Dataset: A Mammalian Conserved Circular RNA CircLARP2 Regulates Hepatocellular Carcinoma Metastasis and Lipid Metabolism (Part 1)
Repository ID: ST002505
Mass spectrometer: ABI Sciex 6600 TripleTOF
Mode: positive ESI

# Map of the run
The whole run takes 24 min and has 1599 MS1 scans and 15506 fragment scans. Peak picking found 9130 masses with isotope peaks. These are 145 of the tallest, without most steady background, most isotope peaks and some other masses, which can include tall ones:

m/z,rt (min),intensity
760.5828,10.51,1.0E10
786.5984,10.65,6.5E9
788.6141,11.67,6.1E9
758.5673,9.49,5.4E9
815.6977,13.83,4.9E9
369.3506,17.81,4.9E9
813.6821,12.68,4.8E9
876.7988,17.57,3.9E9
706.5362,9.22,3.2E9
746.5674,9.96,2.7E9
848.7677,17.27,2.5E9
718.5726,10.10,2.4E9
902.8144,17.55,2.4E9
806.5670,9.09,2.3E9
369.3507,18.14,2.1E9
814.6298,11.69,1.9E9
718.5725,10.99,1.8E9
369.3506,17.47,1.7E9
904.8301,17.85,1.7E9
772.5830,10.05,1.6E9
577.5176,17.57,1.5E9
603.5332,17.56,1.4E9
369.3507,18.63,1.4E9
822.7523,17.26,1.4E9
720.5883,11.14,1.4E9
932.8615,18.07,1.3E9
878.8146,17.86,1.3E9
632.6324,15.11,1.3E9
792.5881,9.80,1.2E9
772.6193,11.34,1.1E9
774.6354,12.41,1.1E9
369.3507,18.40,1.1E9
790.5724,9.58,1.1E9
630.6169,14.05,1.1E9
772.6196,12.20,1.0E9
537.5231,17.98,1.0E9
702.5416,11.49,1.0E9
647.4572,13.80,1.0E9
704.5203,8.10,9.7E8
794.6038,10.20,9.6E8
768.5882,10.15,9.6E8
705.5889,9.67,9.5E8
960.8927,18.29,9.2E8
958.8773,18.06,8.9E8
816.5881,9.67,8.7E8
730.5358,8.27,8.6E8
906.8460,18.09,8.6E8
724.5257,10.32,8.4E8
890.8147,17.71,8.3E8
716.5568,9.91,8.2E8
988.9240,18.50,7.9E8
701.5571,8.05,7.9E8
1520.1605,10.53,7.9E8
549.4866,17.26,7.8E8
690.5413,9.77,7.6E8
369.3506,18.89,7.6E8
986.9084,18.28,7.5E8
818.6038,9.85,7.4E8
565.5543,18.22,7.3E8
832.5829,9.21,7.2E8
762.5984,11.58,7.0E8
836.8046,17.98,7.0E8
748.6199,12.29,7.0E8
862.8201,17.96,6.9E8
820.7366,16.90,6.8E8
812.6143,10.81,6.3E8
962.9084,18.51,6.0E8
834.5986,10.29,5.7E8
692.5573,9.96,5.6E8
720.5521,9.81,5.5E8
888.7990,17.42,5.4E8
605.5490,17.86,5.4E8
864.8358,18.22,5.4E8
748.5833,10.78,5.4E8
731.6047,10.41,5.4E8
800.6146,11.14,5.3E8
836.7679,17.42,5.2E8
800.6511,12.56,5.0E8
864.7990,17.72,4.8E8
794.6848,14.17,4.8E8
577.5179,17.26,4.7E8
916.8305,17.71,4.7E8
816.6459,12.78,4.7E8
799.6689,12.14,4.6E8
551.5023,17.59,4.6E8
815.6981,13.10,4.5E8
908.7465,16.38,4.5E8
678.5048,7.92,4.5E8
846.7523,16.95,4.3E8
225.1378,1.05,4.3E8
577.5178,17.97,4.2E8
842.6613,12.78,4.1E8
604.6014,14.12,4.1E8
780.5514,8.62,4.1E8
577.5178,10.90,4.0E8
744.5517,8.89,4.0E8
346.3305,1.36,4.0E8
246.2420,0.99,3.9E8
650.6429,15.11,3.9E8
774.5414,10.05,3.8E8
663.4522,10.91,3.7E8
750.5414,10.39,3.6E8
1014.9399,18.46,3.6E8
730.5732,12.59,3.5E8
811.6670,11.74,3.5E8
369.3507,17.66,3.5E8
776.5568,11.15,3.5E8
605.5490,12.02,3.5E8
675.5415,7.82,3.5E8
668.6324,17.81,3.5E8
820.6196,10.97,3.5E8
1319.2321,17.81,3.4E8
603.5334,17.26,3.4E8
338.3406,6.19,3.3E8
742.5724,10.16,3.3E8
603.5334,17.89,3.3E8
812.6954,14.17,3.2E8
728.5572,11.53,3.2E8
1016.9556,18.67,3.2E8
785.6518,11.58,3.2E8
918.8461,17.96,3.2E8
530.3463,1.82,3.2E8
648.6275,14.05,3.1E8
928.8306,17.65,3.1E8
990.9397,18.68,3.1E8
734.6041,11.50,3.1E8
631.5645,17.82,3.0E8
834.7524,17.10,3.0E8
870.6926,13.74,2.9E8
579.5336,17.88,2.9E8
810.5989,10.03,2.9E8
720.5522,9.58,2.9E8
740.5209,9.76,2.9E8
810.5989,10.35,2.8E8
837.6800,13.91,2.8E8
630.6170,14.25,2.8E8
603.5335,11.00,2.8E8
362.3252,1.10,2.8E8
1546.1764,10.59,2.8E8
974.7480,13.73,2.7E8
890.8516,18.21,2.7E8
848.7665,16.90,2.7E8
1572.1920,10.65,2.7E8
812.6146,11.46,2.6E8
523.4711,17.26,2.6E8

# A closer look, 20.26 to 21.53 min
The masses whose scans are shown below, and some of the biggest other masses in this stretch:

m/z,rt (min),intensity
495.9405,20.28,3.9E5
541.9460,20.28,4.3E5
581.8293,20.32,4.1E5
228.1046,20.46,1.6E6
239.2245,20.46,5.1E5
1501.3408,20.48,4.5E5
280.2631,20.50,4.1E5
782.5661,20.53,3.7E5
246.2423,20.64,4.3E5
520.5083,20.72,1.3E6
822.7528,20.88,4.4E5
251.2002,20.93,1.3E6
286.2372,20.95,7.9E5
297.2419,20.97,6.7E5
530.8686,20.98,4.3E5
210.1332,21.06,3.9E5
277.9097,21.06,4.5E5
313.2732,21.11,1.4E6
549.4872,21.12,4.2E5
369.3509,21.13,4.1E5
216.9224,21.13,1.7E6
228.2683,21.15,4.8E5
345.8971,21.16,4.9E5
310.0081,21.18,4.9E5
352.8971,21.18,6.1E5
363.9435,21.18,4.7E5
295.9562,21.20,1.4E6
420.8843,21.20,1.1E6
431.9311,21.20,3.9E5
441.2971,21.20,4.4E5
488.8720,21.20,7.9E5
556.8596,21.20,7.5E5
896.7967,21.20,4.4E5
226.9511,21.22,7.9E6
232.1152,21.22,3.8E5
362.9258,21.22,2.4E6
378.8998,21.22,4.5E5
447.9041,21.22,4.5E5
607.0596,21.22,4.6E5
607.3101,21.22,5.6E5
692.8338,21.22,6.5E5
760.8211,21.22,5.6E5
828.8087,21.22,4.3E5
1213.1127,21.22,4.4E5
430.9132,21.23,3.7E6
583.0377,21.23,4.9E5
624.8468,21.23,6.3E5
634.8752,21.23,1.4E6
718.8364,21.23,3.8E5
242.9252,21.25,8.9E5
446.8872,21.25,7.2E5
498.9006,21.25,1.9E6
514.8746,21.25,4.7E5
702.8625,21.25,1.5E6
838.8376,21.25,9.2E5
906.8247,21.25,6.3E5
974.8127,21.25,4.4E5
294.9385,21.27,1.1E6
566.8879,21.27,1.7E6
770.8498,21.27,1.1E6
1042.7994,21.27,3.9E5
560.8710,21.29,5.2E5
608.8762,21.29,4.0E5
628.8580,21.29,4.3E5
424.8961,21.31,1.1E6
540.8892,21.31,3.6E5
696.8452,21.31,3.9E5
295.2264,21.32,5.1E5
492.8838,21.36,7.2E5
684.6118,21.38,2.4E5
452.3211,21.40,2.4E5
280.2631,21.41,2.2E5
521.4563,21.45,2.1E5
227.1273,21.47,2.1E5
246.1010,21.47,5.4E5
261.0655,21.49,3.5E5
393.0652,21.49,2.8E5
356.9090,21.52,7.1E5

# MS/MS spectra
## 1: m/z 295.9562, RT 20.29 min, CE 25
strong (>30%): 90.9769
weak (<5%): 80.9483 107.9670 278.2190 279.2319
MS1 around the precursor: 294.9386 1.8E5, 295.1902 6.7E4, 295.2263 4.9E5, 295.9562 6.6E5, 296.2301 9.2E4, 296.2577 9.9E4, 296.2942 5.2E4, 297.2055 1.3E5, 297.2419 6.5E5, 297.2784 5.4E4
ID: Likely inorganic or metal-containing ion.

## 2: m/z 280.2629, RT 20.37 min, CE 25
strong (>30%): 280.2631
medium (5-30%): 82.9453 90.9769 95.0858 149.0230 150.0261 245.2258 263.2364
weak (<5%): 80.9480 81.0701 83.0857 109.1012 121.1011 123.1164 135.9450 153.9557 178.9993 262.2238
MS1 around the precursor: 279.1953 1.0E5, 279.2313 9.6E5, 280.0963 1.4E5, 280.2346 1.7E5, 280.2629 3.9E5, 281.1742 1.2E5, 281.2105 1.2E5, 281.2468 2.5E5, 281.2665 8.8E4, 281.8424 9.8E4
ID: Ion formula probably C18H34NO+. This ion alone may not settle the call. The spectrum may be mixed.

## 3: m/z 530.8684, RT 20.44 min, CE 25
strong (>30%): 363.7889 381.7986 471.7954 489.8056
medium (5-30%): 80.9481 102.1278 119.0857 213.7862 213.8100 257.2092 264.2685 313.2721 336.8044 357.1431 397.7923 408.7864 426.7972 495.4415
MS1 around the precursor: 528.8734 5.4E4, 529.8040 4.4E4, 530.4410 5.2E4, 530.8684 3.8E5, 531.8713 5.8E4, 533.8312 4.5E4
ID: Likely inorganic or metal-containing ion.

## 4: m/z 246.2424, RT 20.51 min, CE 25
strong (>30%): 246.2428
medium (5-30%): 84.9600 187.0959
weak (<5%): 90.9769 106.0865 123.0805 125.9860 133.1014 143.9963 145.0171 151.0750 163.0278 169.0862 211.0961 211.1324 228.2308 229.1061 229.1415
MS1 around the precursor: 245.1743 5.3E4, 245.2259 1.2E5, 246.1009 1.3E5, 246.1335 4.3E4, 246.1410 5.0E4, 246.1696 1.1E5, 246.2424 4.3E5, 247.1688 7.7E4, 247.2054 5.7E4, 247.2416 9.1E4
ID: Ion formula probably C14H32NO2+. The call may need more than this one scan.

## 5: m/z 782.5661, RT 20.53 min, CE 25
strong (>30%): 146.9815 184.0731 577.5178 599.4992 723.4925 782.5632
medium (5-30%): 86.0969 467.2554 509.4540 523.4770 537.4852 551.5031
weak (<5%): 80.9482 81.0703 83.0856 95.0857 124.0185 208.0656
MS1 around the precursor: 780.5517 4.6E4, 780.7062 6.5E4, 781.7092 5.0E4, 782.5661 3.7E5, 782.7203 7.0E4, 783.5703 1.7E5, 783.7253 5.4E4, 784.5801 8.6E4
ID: Ion formula C42H82NNaO8P+; adduct and structure open.
Peak assignments: 83.0856 C6H11+ | 86.0969 C5H12N+ | 95.0857 C7H11+ | 146.9815 C2H5NaO4P+ | 509.4540 C30H62NaO4+ | 537.4852 C32H66NaO4+ | 723.4925 C39H73NaO8P+ (C3H9N lost) | 782.5632 C42H82NNaO8P+ precursor

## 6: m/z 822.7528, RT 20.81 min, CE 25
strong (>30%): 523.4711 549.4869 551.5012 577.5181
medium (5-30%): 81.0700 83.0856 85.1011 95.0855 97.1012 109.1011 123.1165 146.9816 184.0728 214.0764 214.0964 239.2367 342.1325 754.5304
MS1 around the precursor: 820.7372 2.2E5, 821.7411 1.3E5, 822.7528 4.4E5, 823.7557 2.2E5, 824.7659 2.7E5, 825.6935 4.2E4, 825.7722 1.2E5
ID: Lipid: TG 48:1 (C51H96O6, [M+NH4]+).
Peak assignments: 81.0700 C6H9+ | 83.0856 C6H11+ | 85.1011 C6H13+ | 95.0855 C7H11+ | 97.1012 C7H13+ | 109.1011 C8H13+ | 123.1165 C9H15+ | 239.2367 C16H31O+ | 523.4711 C33H63O4+ | 549.4869 C35H65O4+ | 577.5181 C37H69O4+

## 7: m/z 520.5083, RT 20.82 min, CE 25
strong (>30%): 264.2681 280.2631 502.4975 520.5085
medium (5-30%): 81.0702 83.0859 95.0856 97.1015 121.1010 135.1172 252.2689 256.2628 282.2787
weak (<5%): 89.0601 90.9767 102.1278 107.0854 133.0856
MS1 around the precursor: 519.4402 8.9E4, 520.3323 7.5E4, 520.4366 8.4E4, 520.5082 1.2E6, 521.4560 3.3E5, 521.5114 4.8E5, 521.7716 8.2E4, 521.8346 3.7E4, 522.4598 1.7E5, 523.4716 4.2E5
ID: ceramide; Cer 18:1;O2/16:0; C34H67NO3; [M+H-H2O]+.
Peak assignments: 81.0702 C6H9+ | 83.0859 C6H11+ | 95.0856 C7H11+ | 97.1015 C7H13+ | 102.1278 C6H16N+ | 121.1010 C9H13+ | 135.1172 C10H15+ | 252.2689 C17H34N+ | 256.2628 C16H34NO+ | 264.2681 C18H34N+ | 280.2631 C18H34NO+ | 282.2787 C18H36NO+ | 502.4975 C34H64NO+ (H2O lost) | 520.5085 C34H66NO2+ precursor

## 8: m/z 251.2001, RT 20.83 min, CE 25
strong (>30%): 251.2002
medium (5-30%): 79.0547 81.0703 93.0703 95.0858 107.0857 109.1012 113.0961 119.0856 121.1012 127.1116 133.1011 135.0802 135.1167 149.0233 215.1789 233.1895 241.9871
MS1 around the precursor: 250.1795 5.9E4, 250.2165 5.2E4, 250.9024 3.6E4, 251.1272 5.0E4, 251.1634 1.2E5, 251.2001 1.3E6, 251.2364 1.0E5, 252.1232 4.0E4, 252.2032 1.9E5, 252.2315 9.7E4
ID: Ion formula C16H27O2+; adduct and structure open.
Peak assignments: 79.0547 C6H7+ (C10H20O2 lost) | 81.0703 C6H9+ (C10H18O2 lost) | 93.0703 C7H9+ (C9H18O2 lost) | 95.0858 C7H11+ (C9H16O2 lost) | 107.0857 C8H11+ (C8H16O2 lost) | 109.1012 C8H13+ (C8H14O2 lost) | 113.0961 C7H13O+ (C9H14O lost) | 119.0856 C9H11+ (C7H16O2 lost) | 121.1012 C9H13+ (C7H14O2 lost) | 127.1116 C8H15O+ (C8H12O lost) | 133.1011 C10H13+ (C6H14O2 lost) | 135.0802 C9H11O+ (C7H16O lost) | 135.1167 C10H15+ (C6H12O2 lost) | 215.1789 C16H23+ (2 H2O lost) | 233.1895 C16H25O+ (H2O lost) | 251.2002 C16H27O2+ precursor

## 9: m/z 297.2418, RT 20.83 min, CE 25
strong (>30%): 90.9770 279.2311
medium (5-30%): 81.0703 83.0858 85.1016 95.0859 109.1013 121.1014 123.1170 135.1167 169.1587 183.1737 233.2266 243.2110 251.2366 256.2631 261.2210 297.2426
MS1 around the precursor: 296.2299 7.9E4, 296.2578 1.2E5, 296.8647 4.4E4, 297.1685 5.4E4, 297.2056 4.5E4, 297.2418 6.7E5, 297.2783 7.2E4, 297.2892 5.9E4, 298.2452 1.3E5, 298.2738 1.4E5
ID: Ion formula C18H33O3+; adduct and structure open.
Peak assignments: 81.0703 C6H9+ | 83.0858 C6H11+ | 85.1016 C6H13+ | 95.0859 C7H11+ | 109.1013 C8H13+ (C10H20O3 lost) | 121.1014 C9H13+ (C9H20O3 lost) | 123.1170 C9H15+ (C9H18O3 lost) | 135.1167 C10H15+ (C8H18O3 lost) | 169.1587 C11H21O+ (C7H12O2 lost) | 183.1737 C12H23O+ (C6H10O2 lost) | 233.2266 C17H29+ (CH2O2 + H2O lost) | 243.2110 C18H27+ (3 H2O lost) | 251.2366 C17H31O+ (CH2O2 lost) | 261.2210 C18H29O+ (2 H2O lost) | 279.2311 C18H31O2+ (H2O lost) | 297.2426 C18H33O3+ precursor

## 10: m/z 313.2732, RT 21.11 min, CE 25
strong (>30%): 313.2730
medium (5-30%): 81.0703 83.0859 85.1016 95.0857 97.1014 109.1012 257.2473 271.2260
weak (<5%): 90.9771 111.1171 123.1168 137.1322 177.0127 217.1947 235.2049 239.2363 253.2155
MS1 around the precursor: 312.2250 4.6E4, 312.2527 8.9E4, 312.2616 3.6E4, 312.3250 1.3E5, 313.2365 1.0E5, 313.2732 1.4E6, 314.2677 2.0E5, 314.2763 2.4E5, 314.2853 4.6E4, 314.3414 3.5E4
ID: Likely the lipid MG 16:0 (C19H38O4, [M+H-H2O]+).
Peak assignments: 81.0703 C6H9+ | 83.0859 C6H11+ | 85.1016 C6H13+ | 95.0857 C7H11+ | 97.1014 C7H13+ | 109.1012 C8H13+ | 111.1171 C8H15+ | 123.1168 C9H15+ (C10H22O3 lost) | 137.1322 C10H17+ (C9H20O3 lost) | 217.1947 C16H25+ | 235.2049 C16H27O+ | 239.2363 C16H31O+ (C3H6O2 lost) | 253.2155 C16H29O2+ (C3H8O lost) | 257.2473 C16H33O2+ (C3H4O lost) | 271.2260 C16H31O3+ (C3H6 lost) | 313.2730 C19H37O3+ precursor

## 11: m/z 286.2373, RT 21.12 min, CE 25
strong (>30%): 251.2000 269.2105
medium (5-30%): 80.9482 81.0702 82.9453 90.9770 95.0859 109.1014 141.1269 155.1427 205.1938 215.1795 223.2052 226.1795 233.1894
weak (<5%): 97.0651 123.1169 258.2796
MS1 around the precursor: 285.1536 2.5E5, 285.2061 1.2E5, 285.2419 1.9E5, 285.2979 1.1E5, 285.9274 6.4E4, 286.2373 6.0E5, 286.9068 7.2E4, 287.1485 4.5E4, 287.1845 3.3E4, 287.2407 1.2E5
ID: C16H32NO3+; most likely C16H28O3 as [M+NH4]+. No structure assigned.
Peak assignments: 81.0702 C6H9+ | 95.0859 C7H11+ (C9H21NO3 lost) | 97.0651 C6H9O+ (C10H23NO2 lost) | 109.1014 C8H13+ (C8H19NO3 lost) | 123.1169 C9H15+ (C7H17NO3 lost) | 141.1269 C9H17O+ (C7H15NO2 lost) | 155.1427 C10H19O+ (C6H13NO2 lost) | 215.1795 C16H23+ | 223.2052 C15H27O+ (CH5NO2 lost) | 226.1795 C13H24NO2+ (C3H8O lost) | 233.1894 C16H25O+ (2 H2O + NH3 lost) | 251.2000 C16H27O2+ (H2O + NH3 lost) | 269.2105 C16H29O3+ (NH3 lost)

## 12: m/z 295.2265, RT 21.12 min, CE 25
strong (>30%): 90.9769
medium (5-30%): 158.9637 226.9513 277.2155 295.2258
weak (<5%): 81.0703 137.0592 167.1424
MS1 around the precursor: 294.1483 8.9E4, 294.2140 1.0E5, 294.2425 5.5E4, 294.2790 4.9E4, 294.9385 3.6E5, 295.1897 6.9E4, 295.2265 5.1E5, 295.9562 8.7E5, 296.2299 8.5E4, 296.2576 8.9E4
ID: C18H31O3+; most likely C18H30O3 as [M+H]+. No structure assigned. Much of the strong signal is not assigned to this ion. The spectrum may be mixed.

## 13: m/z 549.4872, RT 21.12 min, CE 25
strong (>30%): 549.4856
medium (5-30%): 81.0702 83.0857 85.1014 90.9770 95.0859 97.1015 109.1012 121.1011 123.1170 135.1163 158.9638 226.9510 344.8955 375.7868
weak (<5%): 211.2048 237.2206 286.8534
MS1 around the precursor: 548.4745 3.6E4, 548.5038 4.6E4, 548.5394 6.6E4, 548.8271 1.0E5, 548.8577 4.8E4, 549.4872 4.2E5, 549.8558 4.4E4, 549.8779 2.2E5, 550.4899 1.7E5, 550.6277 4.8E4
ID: C35H65O4+; most likely C35H66O5 as [M+H-H2O]+. No structure assigned. A better scan would help confirm this.
Peak assignments: 81.0702 C6H9+ | 83.0857 C6H11+ | 85.1014 C6H13+ | 95.0859 C7H11+ | 97.1015 C7H13+ | 109.1012 C8H13+ | 121.1011 C9H13+ | 123.1170 C9H15+ | 135.1163 C10H15+ | 237.2206 C16H29O+ | 549.4856 C35H65O4+ precursor

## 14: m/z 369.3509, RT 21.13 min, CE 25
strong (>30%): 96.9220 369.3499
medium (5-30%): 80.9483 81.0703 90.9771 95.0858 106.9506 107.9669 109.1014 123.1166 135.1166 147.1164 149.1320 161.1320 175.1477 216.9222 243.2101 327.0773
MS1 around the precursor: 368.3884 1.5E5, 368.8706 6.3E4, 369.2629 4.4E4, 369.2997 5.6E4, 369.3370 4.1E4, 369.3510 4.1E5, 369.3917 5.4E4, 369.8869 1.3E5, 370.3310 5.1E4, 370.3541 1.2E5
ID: Ion formula C27H45+; adduct and structure open. Likely class: Steroids and steroid derivatives.
Peak assignments: 81.0703 C6H9+ | 95.0858 C7H11+ | 109.1014 C8H13+ | 123.1166 C9H15+ | 135.1166 C10H15+ | 147.1164 C11H15+ | 149.1320 C11H17+ | 161.1320 C12H17+ | 175.1477 C13H19+ (C14H26 lost) | 243.2101 C18H27+ (C9H18 lost) | 369.3499 C27H45+ precursor
Chance of each structure: 5-beta-cholestan-3-beta,6-beta-diol, CC(C)CCCC(C)C1CCC2C3CC(O)C4CC(O)CCC4(C)C3CCC12C as [M+H-2H2O]+: 0.07 | Cholesterol, CC(C)CCCC(C)C1CCC2C3CC=C4CC(O)CCC4(C)C3CCC12C as [M+H-H2O]+: 0.05 | none of these: 0.88

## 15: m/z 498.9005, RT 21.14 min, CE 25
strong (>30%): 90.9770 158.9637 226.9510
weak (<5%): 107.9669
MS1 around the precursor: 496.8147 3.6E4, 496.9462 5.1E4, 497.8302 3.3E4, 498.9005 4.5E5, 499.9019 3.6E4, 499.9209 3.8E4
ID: Likely salt cluster ion.

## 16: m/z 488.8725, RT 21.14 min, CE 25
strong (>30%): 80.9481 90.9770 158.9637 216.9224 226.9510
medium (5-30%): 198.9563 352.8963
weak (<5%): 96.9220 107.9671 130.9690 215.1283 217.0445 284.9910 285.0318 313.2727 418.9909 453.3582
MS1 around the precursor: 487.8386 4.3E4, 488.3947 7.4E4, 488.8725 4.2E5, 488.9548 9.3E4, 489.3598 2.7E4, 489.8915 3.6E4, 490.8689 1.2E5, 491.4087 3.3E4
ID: Likely inorganic or metal-containing ion.

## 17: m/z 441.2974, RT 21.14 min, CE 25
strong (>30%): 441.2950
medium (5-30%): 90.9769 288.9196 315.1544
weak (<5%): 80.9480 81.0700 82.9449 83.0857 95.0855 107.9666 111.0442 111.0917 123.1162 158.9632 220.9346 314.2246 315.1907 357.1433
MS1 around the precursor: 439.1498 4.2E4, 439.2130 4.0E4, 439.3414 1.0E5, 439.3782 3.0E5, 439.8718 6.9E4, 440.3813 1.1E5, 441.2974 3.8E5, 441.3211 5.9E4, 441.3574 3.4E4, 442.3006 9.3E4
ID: Low-mass fragments fit 111.0917 C6H11N2+, 111.0442 C6H7O2+, 95.0855 C7H11+, 83.0857 C6H11+, 81.0700 C6H9+.

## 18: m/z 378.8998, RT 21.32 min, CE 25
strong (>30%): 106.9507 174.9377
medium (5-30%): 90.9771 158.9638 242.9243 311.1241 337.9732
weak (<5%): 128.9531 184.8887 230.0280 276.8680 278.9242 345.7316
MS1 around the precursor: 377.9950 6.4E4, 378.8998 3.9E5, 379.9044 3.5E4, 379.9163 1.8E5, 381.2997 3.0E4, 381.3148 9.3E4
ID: Likely inorganic or metal-containing ion.

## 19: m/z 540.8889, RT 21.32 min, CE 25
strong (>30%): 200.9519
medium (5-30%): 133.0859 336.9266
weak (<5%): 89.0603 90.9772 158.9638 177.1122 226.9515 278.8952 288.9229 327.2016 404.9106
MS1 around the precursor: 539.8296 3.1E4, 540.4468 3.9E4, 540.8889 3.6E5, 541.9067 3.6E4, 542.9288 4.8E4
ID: Likely inorganic or metal-containing ion.

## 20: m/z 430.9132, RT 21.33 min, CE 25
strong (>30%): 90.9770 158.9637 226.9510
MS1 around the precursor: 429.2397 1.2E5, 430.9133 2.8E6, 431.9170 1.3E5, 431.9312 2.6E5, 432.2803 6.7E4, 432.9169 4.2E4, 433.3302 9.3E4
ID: Likely salt cluster ion.

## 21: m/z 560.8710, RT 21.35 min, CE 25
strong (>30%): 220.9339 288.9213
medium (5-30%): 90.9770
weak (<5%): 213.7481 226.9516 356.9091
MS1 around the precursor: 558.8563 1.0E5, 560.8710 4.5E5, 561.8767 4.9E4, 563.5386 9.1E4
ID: Likely inorganic or metal-containing ion.

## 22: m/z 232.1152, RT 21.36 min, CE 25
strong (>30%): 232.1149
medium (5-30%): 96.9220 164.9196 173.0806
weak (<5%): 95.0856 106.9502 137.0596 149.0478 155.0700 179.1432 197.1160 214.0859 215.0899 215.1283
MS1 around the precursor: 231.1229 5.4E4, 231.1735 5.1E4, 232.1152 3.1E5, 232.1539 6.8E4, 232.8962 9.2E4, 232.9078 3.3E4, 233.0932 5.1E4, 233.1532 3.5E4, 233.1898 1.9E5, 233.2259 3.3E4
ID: Precursor loses NH3 to 215.0899. Low-mass fragments fit 95.0856 C7H11+.

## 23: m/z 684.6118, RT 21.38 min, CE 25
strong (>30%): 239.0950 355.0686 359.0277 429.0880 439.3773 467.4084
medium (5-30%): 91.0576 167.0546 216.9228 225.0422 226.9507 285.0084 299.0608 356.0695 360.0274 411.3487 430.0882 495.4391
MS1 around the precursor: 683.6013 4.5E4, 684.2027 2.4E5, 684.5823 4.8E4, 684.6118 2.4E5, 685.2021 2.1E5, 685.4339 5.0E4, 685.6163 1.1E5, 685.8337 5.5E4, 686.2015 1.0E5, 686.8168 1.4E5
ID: Likely siloxane background ion. The spectrum may be mixed.

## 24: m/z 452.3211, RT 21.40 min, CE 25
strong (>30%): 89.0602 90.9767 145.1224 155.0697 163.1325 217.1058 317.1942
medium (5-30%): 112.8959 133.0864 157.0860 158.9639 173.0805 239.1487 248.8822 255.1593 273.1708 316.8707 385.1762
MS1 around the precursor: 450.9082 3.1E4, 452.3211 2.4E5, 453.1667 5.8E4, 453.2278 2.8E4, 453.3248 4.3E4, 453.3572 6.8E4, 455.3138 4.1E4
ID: [M+NH4]+ of C22H42O8; probably Bis[2-(2-butoxyethoxy)ethyl] hexandioate, CCCCOCCOCCOC(=O)CCCCC(=O)OCCOCCOCCCC or a near isomer.
Peak assignments: 89.0602 C4H9O2+ | 133.0864 C6H13O3+ | 145.1224 C8H17O2+ | 155.0697 C8H11O3+ | 157.0860 C8H13O3+ | 163.1325 C8H19O3+ | 173.0805 C8H13O4+ | 239.1487 C10H23O6+
Chance of each structure for C22H42O8 [M+NH4]+: Bis[2-(2-butoxyethoxy)ethyl] hexandioate, CCCCOCCOCCOC(=O)CCCCC(=O)OCCOCCOCCCC: 0.33 | bis[2-(2-butoxyethoxy)ethyl] 2-propylpropanedioate, CCCCOCCOCCOC(=O)C(CCC)C(=O)OCCOCCOCCCC: 0.04 | bis[2-[2-(2-methylpropoxy)ethoxy]ethyl] hexanedioate, CC(C)COCCOCCOC(=O)CCCCC(=O)OCCOCCOCC(C)C: 0.04 | bis[2-(2-butoxyethoxy)ethyl] 3-methylpentanedioate, CCCCOCCOCCOC(=O)CC(C)CC(=O)OCCOCCOCCCC: 0.03 | none of these: 0.56

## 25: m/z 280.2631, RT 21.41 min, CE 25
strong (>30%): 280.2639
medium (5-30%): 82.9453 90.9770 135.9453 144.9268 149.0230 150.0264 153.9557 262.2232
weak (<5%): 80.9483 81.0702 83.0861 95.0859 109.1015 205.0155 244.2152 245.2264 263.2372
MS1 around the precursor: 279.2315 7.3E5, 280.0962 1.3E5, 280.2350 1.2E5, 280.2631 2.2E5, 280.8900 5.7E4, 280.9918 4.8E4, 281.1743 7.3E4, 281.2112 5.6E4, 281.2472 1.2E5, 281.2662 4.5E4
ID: Ion formula probably C18H34NO+. The call may need more than this one scan. The spectrum may be mixed.

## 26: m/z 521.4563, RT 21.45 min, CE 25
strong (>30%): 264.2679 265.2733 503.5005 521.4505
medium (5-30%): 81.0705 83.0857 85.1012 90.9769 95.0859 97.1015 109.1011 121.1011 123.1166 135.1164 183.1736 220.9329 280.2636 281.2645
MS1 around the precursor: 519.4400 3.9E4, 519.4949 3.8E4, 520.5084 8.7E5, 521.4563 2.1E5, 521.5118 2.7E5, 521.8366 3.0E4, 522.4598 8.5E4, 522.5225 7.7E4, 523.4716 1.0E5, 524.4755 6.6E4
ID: Low-mass fragments fit 135.1164 C10H15+, 123.1166 C9H15+, 121.1011 C9H13+, 109.1011 C8H13+, 97.1015 C7H13+, 95.0859 C7H11+, 85.1012 C6H13+, 83.0857 C6H11+, 81.0705 C6H9+. The spectrum may be mixed.

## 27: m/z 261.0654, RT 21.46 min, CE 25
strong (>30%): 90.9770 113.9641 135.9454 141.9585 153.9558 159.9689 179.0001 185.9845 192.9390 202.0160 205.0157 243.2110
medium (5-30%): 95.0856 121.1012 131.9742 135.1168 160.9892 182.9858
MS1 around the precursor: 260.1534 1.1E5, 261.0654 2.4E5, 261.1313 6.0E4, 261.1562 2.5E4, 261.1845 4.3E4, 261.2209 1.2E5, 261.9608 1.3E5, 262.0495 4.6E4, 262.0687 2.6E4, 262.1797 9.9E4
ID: Probably not a sample metabolite as such: iron adduct ion, FeC9H19NO4+. The spectrum may be mixed.

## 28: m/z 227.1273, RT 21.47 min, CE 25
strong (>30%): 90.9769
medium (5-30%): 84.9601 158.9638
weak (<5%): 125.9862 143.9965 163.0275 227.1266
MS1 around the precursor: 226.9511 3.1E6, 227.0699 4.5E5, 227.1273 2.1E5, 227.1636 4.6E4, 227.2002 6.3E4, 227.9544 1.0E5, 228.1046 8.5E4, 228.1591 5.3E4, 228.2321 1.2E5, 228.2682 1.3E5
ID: Ion formula probably C12H19O4+. Possibly formed in the source. Much of the strong signal is not assigned to this ion. The spectrum may be mixed.

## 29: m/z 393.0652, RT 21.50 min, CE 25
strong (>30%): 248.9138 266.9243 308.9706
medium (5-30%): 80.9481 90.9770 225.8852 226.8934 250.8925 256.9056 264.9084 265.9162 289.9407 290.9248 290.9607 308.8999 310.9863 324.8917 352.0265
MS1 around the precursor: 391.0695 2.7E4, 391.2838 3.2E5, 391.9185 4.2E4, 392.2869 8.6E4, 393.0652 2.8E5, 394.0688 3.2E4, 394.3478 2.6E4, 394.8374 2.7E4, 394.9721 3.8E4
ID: Likely inorganic or metal-containing ion.

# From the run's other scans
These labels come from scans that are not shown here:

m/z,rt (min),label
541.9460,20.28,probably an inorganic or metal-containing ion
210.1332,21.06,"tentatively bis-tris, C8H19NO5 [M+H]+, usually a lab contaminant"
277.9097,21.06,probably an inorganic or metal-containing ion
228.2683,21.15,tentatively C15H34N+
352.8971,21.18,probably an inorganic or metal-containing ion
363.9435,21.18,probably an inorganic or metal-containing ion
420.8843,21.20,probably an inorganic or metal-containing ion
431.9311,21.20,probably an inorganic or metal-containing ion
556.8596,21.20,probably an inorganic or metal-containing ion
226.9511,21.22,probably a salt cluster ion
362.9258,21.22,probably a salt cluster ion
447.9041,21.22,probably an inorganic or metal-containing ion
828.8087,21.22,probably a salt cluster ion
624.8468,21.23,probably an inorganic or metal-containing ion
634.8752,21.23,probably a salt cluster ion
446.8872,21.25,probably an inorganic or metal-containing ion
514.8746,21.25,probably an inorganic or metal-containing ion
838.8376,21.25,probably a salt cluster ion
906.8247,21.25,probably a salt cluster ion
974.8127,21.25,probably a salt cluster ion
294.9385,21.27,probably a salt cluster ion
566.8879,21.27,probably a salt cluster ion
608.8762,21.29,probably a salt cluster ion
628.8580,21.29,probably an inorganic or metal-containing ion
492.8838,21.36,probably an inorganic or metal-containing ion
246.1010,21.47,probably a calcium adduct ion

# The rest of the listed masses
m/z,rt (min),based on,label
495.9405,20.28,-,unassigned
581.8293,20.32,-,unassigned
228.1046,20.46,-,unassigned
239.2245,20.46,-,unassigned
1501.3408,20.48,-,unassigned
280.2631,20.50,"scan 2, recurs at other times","tentatively C18H34NO+ (the spectrum may be mixed) (perhaps background, or a peak's tail)"
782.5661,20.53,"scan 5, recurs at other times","C42H82NNaO8P+ (perhaps background, or a peak's tail)"
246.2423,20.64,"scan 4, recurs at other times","tentatively C14H32NO2+ (perhaps background, or a peak's tail)"
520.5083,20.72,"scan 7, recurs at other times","Cer 18:1;O2/16:0, C34H67NO3 [M+H-H2O]+ (perhaps background, or a peak's tail)"
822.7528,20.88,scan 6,"TG 48:1, C51H96O6 [M+NH4]+"
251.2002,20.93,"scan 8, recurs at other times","C16H27O2+ (perhaps background, or a peak's tail)"
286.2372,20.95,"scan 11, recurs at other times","probably C16H28O3 [M+NH4]+ (perhaps background, or a peak's tail)"
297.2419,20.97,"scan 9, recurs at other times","C18H33O3+ (perhaps background, or a peak's tail)"
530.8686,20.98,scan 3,probably an inorganic or metal-containing ion
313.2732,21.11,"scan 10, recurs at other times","likely MG 16:0, C19H38O4 [M+H-H2O]+ (perhaps background, or a peak's tail)"
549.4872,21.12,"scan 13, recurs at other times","probably C35H66O5 [M+H-H2O]+ (perhaps background, or a peak's tail)"
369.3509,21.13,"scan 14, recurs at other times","C27H45+ (perhaps background, or a peak's tail)"
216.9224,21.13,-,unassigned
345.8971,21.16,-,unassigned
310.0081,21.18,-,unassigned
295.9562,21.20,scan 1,probably an inorganic or metal-containing ion
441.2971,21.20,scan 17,unassigned
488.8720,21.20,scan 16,probably an inorganic or metal-containing ion
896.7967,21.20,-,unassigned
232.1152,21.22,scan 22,unassigned
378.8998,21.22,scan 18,probably an inorganic or metal-containing ion
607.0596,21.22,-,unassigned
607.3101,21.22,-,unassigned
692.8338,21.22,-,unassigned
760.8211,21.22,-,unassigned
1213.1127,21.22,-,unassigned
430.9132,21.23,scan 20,probably a salt cluster ion
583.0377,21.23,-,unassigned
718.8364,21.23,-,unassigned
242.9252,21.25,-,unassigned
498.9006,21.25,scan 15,probably a salt cluster ion
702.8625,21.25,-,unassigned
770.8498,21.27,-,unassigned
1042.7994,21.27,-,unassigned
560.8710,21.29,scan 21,probably an inorganic or metal-containing ion
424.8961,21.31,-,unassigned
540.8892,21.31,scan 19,probably an inorganic or metal-containing ion
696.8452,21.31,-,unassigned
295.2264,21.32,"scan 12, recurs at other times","probably C18H30O3 [M+H]+ (the spectrum may be mixed) (perhaps background, or a peak's tail)"
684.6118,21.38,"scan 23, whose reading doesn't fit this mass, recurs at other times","unassigned (perhaps background, or a peak's tail)"
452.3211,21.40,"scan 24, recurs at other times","likely Bis[2-(2-butoxyethoxy)ethyl] hexandioate or an isomer, C22H42O8 [M+NH4]+, usually a lab contaminant (perhaps background, or a peak's tail)"
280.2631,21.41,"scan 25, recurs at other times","tentatively C18H34NO+ (the spectrum may be mixed) (perhaps background, or a peak's tail)"
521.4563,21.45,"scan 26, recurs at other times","unassigned (perhaps background, or a peak's tail)"
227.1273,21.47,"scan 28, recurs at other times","tentatively C12H19O4+ (the spectrum may be mixed) (perhaps background, or a peak's tail)"
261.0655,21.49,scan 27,probably an iron adduct ion
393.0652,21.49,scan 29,probably an inorganic or metal-containing ion
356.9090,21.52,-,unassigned